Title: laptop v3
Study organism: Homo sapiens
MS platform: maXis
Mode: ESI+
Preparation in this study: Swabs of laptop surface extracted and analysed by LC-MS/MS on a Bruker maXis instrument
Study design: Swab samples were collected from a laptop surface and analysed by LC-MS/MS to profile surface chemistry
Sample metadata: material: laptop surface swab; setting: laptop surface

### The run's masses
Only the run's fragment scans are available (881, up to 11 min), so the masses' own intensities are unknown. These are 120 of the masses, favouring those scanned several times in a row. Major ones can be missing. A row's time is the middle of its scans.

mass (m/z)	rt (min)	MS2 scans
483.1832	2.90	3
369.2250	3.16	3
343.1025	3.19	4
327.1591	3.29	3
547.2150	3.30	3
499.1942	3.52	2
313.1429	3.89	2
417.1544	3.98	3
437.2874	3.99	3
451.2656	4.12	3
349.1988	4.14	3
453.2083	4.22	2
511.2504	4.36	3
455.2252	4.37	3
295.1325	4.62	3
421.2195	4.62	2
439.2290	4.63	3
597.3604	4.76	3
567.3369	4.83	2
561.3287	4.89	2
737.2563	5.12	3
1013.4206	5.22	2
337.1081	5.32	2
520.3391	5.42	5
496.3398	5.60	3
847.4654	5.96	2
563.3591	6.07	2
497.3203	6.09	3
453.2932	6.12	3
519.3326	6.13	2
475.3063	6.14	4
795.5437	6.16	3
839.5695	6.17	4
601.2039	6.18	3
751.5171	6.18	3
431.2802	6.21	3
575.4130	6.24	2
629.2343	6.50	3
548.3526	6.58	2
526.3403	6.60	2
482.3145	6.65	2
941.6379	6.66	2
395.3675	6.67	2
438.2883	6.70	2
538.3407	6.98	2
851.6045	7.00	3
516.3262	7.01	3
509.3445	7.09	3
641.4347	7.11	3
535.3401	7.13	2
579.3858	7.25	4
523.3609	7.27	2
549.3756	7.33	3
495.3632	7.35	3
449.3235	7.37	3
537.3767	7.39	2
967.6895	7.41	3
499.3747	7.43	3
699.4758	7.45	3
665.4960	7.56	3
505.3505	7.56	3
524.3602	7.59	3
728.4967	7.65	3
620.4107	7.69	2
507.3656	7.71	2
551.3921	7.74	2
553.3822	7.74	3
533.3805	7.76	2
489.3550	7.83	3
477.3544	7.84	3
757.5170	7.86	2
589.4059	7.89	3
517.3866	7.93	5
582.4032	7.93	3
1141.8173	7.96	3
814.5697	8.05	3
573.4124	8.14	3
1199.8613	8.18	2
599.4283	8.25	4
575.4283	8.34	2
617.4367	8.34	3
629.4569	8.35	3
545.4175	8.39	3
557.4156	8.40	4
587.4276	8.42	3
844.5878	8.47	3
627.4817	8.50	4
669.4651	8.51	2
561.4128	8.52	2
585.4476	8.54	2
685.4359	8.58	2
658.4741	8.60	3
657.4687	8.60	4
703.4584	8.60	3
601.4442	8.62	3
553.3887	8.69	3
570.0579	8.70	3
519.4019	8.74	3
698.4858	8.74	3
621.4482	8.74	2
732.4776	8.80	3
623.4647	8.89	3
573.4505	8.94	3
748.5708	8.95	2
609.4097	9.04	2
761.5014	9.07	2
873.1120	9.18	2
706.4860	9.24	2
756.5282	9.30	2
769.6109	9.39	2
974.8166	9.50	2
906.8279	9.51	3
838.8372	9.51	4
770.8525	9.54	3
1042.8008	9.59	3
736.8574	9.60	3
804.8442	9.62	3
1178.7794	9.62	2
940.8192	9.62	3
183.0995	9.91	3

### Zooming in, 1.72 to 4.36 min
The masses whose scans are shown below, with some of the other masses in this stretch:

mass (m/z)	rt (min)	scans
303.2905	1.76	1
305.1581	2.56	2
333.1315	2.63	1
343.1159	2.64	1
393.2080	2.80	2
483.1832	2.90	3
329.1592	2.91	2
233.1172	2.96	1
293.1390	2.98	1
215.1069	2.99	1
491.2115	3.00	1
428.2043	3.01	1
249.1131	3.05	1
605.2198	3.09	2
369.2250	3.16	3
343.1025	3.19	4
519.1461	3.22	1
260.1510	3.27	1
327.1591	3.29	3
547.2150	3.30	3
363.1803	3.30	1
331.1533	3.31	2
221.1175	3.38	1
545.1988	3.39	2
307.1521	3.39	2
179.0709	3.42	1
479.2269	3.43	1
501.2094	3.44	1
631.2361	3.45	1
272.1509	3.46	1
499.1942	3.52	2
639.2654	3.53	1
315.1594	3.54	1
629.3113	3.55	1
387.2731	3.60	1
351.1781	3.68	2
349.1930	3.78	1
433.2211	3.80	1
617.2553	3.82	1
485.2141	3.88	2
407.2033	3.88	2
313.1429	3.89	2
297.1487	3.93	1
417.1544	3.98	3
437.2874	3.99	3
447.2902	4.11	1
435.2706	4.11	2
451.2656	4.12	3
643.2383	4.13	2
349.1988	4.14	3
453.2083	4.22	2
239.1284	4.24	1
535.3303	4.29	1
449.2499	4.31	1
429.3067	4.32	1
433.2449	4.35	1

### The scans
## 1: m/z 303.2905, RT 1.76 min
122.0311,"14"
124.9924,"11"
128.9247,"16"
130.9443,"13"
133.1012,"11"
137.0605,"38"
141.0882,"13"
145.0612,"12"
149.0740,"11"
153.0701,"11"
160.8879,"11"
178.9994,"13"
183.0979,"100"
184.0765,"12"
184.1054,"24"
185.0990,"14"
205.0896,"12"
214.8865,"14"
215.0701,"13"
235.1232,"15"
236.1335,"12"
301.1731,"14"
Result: Unknown.

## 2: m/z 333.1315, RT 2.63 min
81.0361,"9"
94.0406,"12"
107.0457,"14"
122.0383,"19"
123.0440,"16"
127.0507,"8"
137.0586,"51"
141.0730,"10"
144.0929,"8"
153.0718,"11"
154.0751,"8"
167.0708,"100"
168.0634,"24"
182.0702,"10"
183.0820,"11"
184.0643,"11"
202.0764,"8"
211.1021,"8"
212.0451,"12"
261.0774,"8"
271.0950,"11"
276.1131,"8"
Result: Best ion formula, uncertain: C18H21O6+. A better scan would help confirm this.
Fragment ions:
- 271.0950: C16H15O4+
- 167.0708: C9H11O3+
- 137.0586: C8H9O2+
- 123.0440: C7H7O2+
- 94.0406: C6H6O+•

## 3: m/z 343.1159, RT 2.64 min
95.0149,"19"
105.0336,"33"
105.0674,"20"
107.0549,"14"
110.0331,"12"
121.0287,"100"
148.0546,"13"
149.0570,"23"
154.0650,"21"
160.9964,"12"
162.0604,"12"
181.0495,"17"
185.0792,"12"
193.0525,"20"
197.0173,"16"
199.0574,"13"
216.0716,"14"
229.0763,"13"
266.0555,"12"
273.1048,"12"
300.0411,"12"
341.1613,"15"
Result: No annotation.

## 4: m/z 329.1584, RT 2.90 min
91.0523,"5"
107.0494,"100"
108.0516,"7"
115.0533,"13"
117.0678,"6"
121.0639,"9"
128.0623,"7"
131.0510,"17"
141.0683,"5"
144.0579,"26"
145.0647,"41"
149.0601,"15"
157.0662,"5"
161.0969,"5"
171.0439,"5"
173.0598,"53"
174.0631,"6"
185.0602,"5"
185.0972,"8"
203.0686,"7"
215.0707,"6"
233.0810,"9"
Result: Ion C16H25O7+, likely [M+H]+ of C16H24O7; structure open.
Fragment ions:
- 233.0810: C13H13O4+
- 215.0707: C13H11O3+
- 173.0598: C11H9O2+
- 171.0439: C11H7O2+
- 161.0969: C11H13O+
- 149.0601: C9H9O2+
- 145.0647: C10H9O+
- 144.0579: C10H8O+•
- 121.0639: C8H9O+
- 115.0533: C9H7+
- 107.0494: C7H7O+

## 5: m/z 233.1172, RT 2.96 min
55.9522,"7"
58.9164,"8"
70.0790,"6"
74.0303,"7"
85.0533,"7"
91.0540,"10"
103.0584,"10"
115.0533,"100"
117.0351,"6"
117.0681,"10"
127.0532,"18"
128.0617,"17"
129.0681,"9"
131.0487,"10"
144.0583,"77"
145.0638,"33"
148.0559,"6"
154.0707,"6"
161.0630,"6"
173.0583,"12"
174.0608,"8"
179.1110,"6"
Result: The ion is C14H17O3+. A better scan would help confirm this.
Fragment ions:
- 131.0487: C9H7O+
- 128.0617: C10H8+•
- 127.0532: C10H7+
- 115.0533: C9H7+
- 91.0540: C7H7+

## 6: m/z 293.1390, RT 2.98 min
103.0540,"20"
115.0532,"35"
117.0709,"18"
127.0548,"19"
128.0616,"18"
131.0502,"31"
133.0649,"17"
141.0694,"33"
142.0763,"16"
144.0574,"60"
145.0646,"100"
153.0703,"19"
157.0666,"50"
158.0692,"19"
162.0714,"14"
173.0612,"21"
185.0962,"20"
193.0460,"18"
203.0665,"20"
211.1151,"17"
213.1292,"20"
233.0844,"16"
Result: Ion C16H21O5+, likely [M+H]+ of C16H20O5; structure open.

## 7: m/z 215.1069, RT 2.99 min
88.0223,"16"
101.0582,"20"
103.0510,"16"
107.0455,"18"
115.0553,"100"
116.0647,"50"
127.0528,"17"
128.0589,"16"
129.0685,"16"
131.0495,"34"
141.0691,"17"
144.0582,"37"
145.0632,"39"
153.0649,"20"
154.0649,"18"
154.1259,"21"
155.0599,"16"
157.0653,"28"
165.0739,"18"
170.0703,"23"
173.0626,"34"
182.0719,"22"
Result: The ion is C14H15O2+. A better scan would help confirm this. Much of the strong signal is not assigned to this ion.

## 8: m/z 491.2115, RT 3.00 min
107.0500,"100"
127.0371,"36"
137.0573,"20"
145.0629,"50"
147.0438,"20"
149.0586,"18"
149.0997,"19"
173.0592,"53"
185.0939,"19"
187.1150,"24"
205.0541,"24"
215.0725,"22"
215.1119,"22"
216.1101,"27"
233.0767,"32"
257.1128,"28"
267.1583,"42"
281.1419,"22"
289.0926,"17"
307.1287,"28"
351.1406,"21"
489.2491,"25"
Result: Best ion formula, uncertain: C22H35O12+. A better scan would help confirm this. Much of the strong signal is not assigned to this ion.

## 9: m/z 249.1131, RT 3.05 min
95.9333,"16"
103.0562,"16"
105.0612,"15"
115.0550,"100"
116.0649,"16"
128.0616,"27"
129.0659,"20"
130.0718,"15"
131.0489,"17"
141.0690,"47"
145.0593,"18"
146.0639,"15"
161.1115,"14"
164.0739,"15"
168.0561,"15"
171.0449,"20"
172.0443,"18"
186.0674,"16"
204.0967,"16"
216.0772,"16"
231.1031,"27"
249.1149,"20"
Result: Best ion formula, uncertain: C14H17O4+. Much of the strong signal is not assigned to this ion.

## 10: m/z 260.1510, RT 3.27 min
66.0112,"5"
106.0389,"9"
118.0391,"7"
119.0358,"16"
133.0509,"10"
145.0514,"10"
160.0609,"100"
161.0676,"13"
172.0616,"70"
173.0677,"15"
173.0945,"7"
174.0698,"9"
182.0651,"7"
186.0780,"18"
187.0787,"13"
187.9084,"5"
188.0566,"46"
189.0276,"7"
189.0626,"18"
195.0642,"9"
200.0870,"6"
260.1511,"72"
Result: C13H17N5O, [M+H]+: 1,N6-Hydroxy-epoxyoctenal-adenine or an isomer (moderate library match). CCCCCC(O)c1cnc2c3nc[nH]c3ncn12. (Organoheterocyclic compounds > Imidazopyrimidines).
Fragment ions:
- 260.1511: precursor
- 188.0566: C8H6N5O+
- 186.0780: C9H8N5+
- 172.0616: C8H6N5+
- 160.0609: C7H6N5+
- 145.0514: C7H5N4+
- 119.0358: C5H3N4+

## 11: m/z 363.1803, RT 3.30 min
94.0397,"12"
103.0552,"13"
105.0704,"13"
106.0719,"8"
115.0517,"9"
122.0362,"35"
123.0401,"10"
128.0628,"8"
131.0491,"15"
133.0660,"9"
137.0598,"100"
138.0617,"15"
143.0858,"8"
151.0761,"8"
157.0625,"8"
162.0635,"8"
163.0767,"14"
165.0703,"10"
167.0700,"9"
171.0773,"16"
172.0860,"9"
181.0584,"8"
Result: Ion C20H27O6+, likely [M+H]+ of C20H26O6; structure open.
Possible structures for C20H26O6 [M+H]+ (probability):
- Secoisolariciresinol, COc1cc(CC(CO)C(CO)Cc2ccc(O)c(OC)c2)ccc1O: 0.35
- Ligraminol E, COc1cc(CC(CO)Oc2ccc(CCCO)cc2OC)ccc1O: 0.07
- Tetrahydrodehydrodiconiferyl alcohol, COc1cc(CC(CO)c2cc(CCCO)cc(OC)c2O)ccc1O: 0.07
- other: 0.51
Fragment ions:
- 167.0700: C9H11O3+
- 165.0703: C13H9+
- 151.0761: C9H11O2+
- 143.0858: C11H11+
- 137.0598: C8H9O2+
- 131.0491: C9H7O+
- 122.0362: C7H6O2+•
- 105.0704: C8H9+
- 103.0552: C8H7+

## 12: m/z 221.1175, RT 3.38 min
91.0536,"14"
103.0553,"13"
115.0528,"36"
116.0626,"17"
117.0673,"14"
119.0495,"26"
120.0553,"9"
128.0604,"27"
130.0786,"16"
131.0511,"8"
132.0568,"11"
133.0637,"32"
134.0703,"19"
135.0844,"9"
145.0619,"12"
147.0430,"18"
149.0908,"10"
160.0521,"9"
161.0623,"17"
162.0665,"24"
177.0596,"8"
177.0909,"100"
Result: Ion C13H17O3+, likely [M+H]+ of C13H16O3; structure open.
Possible structures for C13H16O3 [M+H]+ (probability):
- COc1cc(CCC=O)cc2c1OC(C)C2: 0.21
- other: 0.79
Fragment ions:
- 177.0909: C11H13O2+
- 162.0665: C10H10O2+•
- 147.0430: C9H7O2+
- 133.0637: C9H9O+
- 132.0568: C9H8O+•
- 130.0786: C10H10+•
- 119.0495: C8H7O+
- 116.0626: C9H8+•
- 91.0536: C7H7+

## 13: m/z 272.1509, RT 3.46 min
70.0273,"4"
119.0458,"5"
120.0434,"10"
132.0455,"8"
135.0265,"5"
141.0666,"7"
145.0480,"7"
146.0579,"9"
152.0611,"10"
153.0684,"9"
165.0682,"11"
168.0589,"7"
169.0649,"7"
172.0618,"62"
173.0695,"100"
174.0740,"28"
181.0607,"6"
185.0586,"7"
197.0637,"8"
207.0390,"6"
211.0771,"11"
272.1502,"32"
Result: Ion C14H18N5O+, likely [M+H]+ of C14H17N5O; structure open.
Possible structures for C14H17N5O [M+H]+ (probability):
- 1,N6-4-Oxo-(2E)-nonenal-adenine, CCCCCC(=O)Cc1cnc2c3[nH]cnc3ncn12: 0.21
- other: 0.79
Fragment ions:
- 272.1502: precursor
- 173.0695: C8H7N5+•
- 172.0618: C8H6N5+
- 120.0434: C7H6NO+

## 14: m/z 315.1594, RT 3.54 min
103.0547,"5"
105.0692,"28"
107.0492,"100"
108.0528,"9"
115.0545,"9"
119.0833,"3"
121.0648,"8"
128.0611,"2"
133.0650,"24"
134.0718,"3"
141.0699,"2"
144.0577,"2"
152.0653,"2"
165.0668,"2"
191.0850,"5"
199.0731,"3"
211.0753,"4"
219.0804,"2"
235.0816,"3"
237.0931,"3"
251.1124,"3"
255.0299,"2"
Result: C19H22O4, [M+H]+: Platyphyllonol or an isomer (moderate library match). O=C(CCc1ccc(O)cc1)CC(O)CCc1ccc(O)cc1. Belongs to Phenylpropanoids and polyketides / Diarylheptanoids.
Fragment ions:
- 133.0650: C9H9O+
- 121.0648: C8H9O+
- 115.0545: C9H7+
- 107.0492: C7H7O+
- 105.0692: C8H9+
- 103.0547: C8H7+

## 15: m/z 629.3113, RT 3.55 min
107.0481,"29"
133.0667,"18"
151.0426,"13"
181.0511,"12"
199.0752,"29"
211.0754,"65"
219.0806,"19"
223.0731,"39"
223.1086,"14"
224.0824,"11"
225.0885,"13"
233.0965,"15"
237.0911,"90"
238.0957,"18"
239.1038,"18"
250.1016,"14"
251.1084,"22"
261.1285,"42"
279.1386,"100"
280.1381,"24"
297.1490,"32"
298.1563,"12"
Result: Appears at about the same time as scan 14, and the two masses fit one molecule, C19H22O4, as [M+H]+ there and [2M+H]+ here. That would make the ion C38H45O8+.
Fragment ions:
- 298.1563: C19H22O3+•
- 297.1490: C19H21O3+
- 279.1386: C19H19O2+
- 261.1285: C19H17O+
- 237.0911: C16H13O2+
- 233.0965: C17H13O+
- 224.0824: C15H12O2+•
- 219.0806: C16H11O+
- 211.0754: C14H11O2+
- 199.0752: C13H11O2+
- 107.0481: C7H7O+

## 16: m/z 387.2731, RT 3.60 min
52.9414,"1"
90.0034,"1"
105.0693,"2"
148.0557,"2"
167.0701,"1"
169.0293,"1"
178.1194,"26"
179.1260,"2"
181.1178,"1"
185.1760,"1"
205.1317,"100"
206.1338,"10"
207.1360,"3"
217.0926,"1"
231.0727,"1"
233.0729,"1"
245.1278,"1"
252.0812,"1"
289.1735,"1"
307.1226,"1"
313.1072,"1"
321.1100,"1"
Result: The ion is C20H36N4NaO2+.
Fragment ions:
- 205.1317: C10H18N2NaO+
- 178.1194: C9H17NNaO+

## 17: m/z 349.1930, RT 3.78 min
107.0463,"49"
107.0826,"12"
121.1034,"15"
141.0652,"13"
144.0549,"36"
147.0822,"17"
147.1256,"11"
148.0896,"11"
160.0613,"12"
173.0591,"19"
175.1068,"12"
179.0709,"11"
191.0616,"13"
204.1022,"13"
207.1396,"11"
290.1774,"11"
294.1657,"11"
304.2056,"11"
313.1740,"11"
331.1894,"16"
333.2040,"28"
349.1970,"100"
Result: Low-mass fragments fit 144.0549 C8H6N3+, 141.0652 C6H9N2O2+.

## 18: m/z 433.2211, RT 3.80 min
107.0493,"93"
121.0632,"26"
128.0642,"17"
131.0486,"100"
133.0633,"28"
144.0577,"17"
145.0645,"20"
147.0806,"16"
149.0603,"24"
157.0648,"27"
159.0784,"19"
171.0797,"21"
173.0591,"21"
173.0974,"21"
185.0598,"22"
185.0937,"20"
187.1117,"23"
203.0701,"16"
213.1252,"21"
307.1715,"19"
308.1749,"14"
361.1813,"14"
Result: Ion C24H33O7+, likely [M+H]+ of C24H32O7; structure open.
Fragment ions:
- 361.1813: C24H25O3+
- 203.0701: C12H11O3+
- 187.1117: C13H15O+
- 185.0598: C12H9O2+
- 173.0591: C11H9O2+
- 171.0797: C12H11O+
- 157.0648: C11H9O+
- 149.0603: C9H9O2+
- 147.0806: C10H11O+
- 145.0645: C10H9O+
- 144.0577: C10H8O+•
- 131.0486: C9H7O+
- 107.0493: C7H7O+

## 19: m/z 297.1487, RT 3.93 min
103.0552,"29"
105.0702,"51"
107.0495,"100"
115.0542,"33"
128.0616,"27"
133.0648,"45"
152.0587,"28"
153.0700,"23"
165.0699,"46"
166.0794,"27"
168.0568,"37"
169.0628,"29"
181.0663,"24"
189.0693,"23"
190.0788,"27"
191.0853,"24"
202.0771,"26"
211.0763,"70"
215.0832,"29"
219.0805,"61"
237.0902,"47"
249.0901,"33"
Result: Best ion formula, uncertain: C19H21O3+.
Fragment ions:
- 249.0901: C17H13O2+
- 237.0902: C16H13O2+
- 219.0805: C16H11O+
- 211.0763: C14H11O2+
- 202.0771: C16H10+•
- 191.0853: C15H11+
- 190.0788: C15H10+•
- 168.0568: C12H8O+•
- 165.0699: C13H9+
- 153.0700: C12H9+
- 133.0648: C9H9O+
- 128.0616: C10H8+•
- 115.0542: C9H7+
- 107.0495: C7H7O+
- 105.0702: C8H9+
- 103.0552: C8H7+

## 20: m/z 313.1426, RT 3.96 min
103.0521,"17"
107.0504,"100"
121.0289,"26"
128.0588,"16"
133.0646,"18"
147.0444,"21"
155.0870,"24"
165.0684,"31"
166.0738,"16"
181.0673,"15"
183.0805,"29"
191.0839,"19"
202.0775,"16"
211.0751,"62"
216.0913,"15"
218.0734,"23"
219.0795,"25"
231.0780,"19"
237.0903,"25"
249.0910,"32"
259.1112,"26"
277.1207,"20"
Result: Ion C19H21O4+, likely [M+H]+ of C19H20O4; structure open.

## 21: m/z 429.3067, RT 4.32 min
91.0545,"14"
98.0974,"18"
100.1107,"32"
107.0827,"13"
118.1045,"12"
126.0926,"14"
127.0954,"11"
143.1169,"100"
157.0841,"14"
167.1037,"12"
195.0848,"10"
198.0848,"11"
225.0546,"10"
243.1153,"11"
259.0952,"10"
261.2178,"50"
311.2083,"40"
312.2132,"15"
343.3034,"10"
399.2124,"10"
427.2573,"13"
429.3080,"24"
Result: Low-mass fragments fit 98.0974 C6H12N+, 91.0545 C7H7+.

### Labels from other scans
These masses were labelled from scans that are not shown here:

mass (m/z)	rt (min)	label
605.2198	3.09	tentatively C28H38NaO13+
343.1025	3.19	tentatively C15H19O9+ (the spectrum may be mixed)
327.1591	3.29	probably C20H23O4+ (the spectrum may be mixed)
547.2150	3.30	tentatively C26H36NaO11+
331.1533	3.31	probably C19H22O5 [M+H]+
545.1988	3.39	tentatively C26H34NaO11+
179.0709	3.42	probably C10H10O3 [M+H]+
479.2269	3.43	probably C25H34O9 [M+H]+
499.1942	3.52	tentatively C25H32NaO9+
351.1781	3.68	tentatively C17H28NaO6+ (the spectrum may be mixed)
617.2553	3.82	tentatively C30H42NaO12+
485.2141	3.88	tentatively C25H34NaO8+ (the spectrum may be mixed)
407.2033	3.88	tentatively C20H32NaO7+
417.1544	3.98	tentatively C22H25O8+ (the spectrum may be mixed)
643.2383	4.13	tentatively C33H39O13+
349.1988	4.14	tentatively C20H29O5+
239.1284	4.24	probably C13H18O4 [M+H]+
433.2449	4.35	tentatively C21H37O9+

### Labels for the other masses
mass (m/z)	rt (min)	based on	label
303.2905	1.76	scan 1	unassigned
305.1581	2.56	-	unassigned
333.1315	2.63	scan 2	tentatively C18H21O6+
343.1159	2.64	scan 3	unassigned
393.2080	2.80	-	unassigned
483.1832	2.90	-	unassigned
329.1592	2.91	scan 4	probably C16H24O7 [M+H]+
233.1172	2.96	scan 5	probably C14H17O3+
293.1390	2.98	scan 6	probably C16H20O5 [M+H]+
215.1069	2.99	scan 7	probably C14H15O2+ (the spectrum may be mixed)
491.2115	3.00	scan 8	tentatively C22H35O12+ (the spectrum may be mixed)
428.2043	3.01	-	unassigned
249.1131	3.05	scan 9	tentatively C14H17O4+ (the spectrum may be mixed)
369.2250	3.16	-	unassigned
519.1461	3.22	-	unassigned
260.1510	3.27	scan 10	tentatively 1,N6-Hydroxy-epoxyoctenal-adenine or an isomer, C13H17N5O [M+H]+
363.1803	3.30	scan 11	probably C20H26O6 [M+H]+
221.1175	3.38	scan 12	probably C13H16O3 [M+H]+
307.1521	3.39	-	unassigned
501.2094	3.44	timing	probably [M+Na]+ of the molecule that gives 479.2269 (C25H34O9)
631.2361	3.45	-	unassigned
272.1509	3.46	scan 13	probably C14H17N5O [M+H]+
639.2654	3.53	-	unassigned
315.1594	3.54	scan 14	tentatively Platyphyllonol or an isomer, C19H22O4 [M+H]+
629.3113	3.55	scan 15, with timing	probably [2M+H]+ of the molecule that gives 315.1594 (tentatively Platyphyllonol or an isomer)
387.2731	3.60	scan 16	C20H36N4NaO2+
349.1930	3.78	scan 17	unassigned
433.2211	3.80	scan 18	probably C24H32O7 [M+H]+
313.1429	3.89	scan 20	probably C19H20O4 [M+H]+
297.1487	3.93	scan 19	tentatively C19H21O3+
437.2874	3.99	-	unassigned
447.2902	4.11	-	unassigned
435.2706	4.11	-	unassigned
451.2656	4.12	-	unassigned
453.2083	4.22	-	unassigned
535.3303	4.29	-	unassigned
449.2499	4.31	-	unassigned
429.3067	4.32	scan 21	unassigned

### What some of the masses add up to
- At 3.43 min, 2 masses probably come from one molecule, C25H34O9: 479.2269 [M+H]+ and 501.2094 [M+Na]+.
- At 3.54 min, 2 masses probably come from one molecule, tentatively Platyphyllonol or an isomer (C19H22O4): 315.1594 [M+H]+ and 629.3113 [2M+H]+.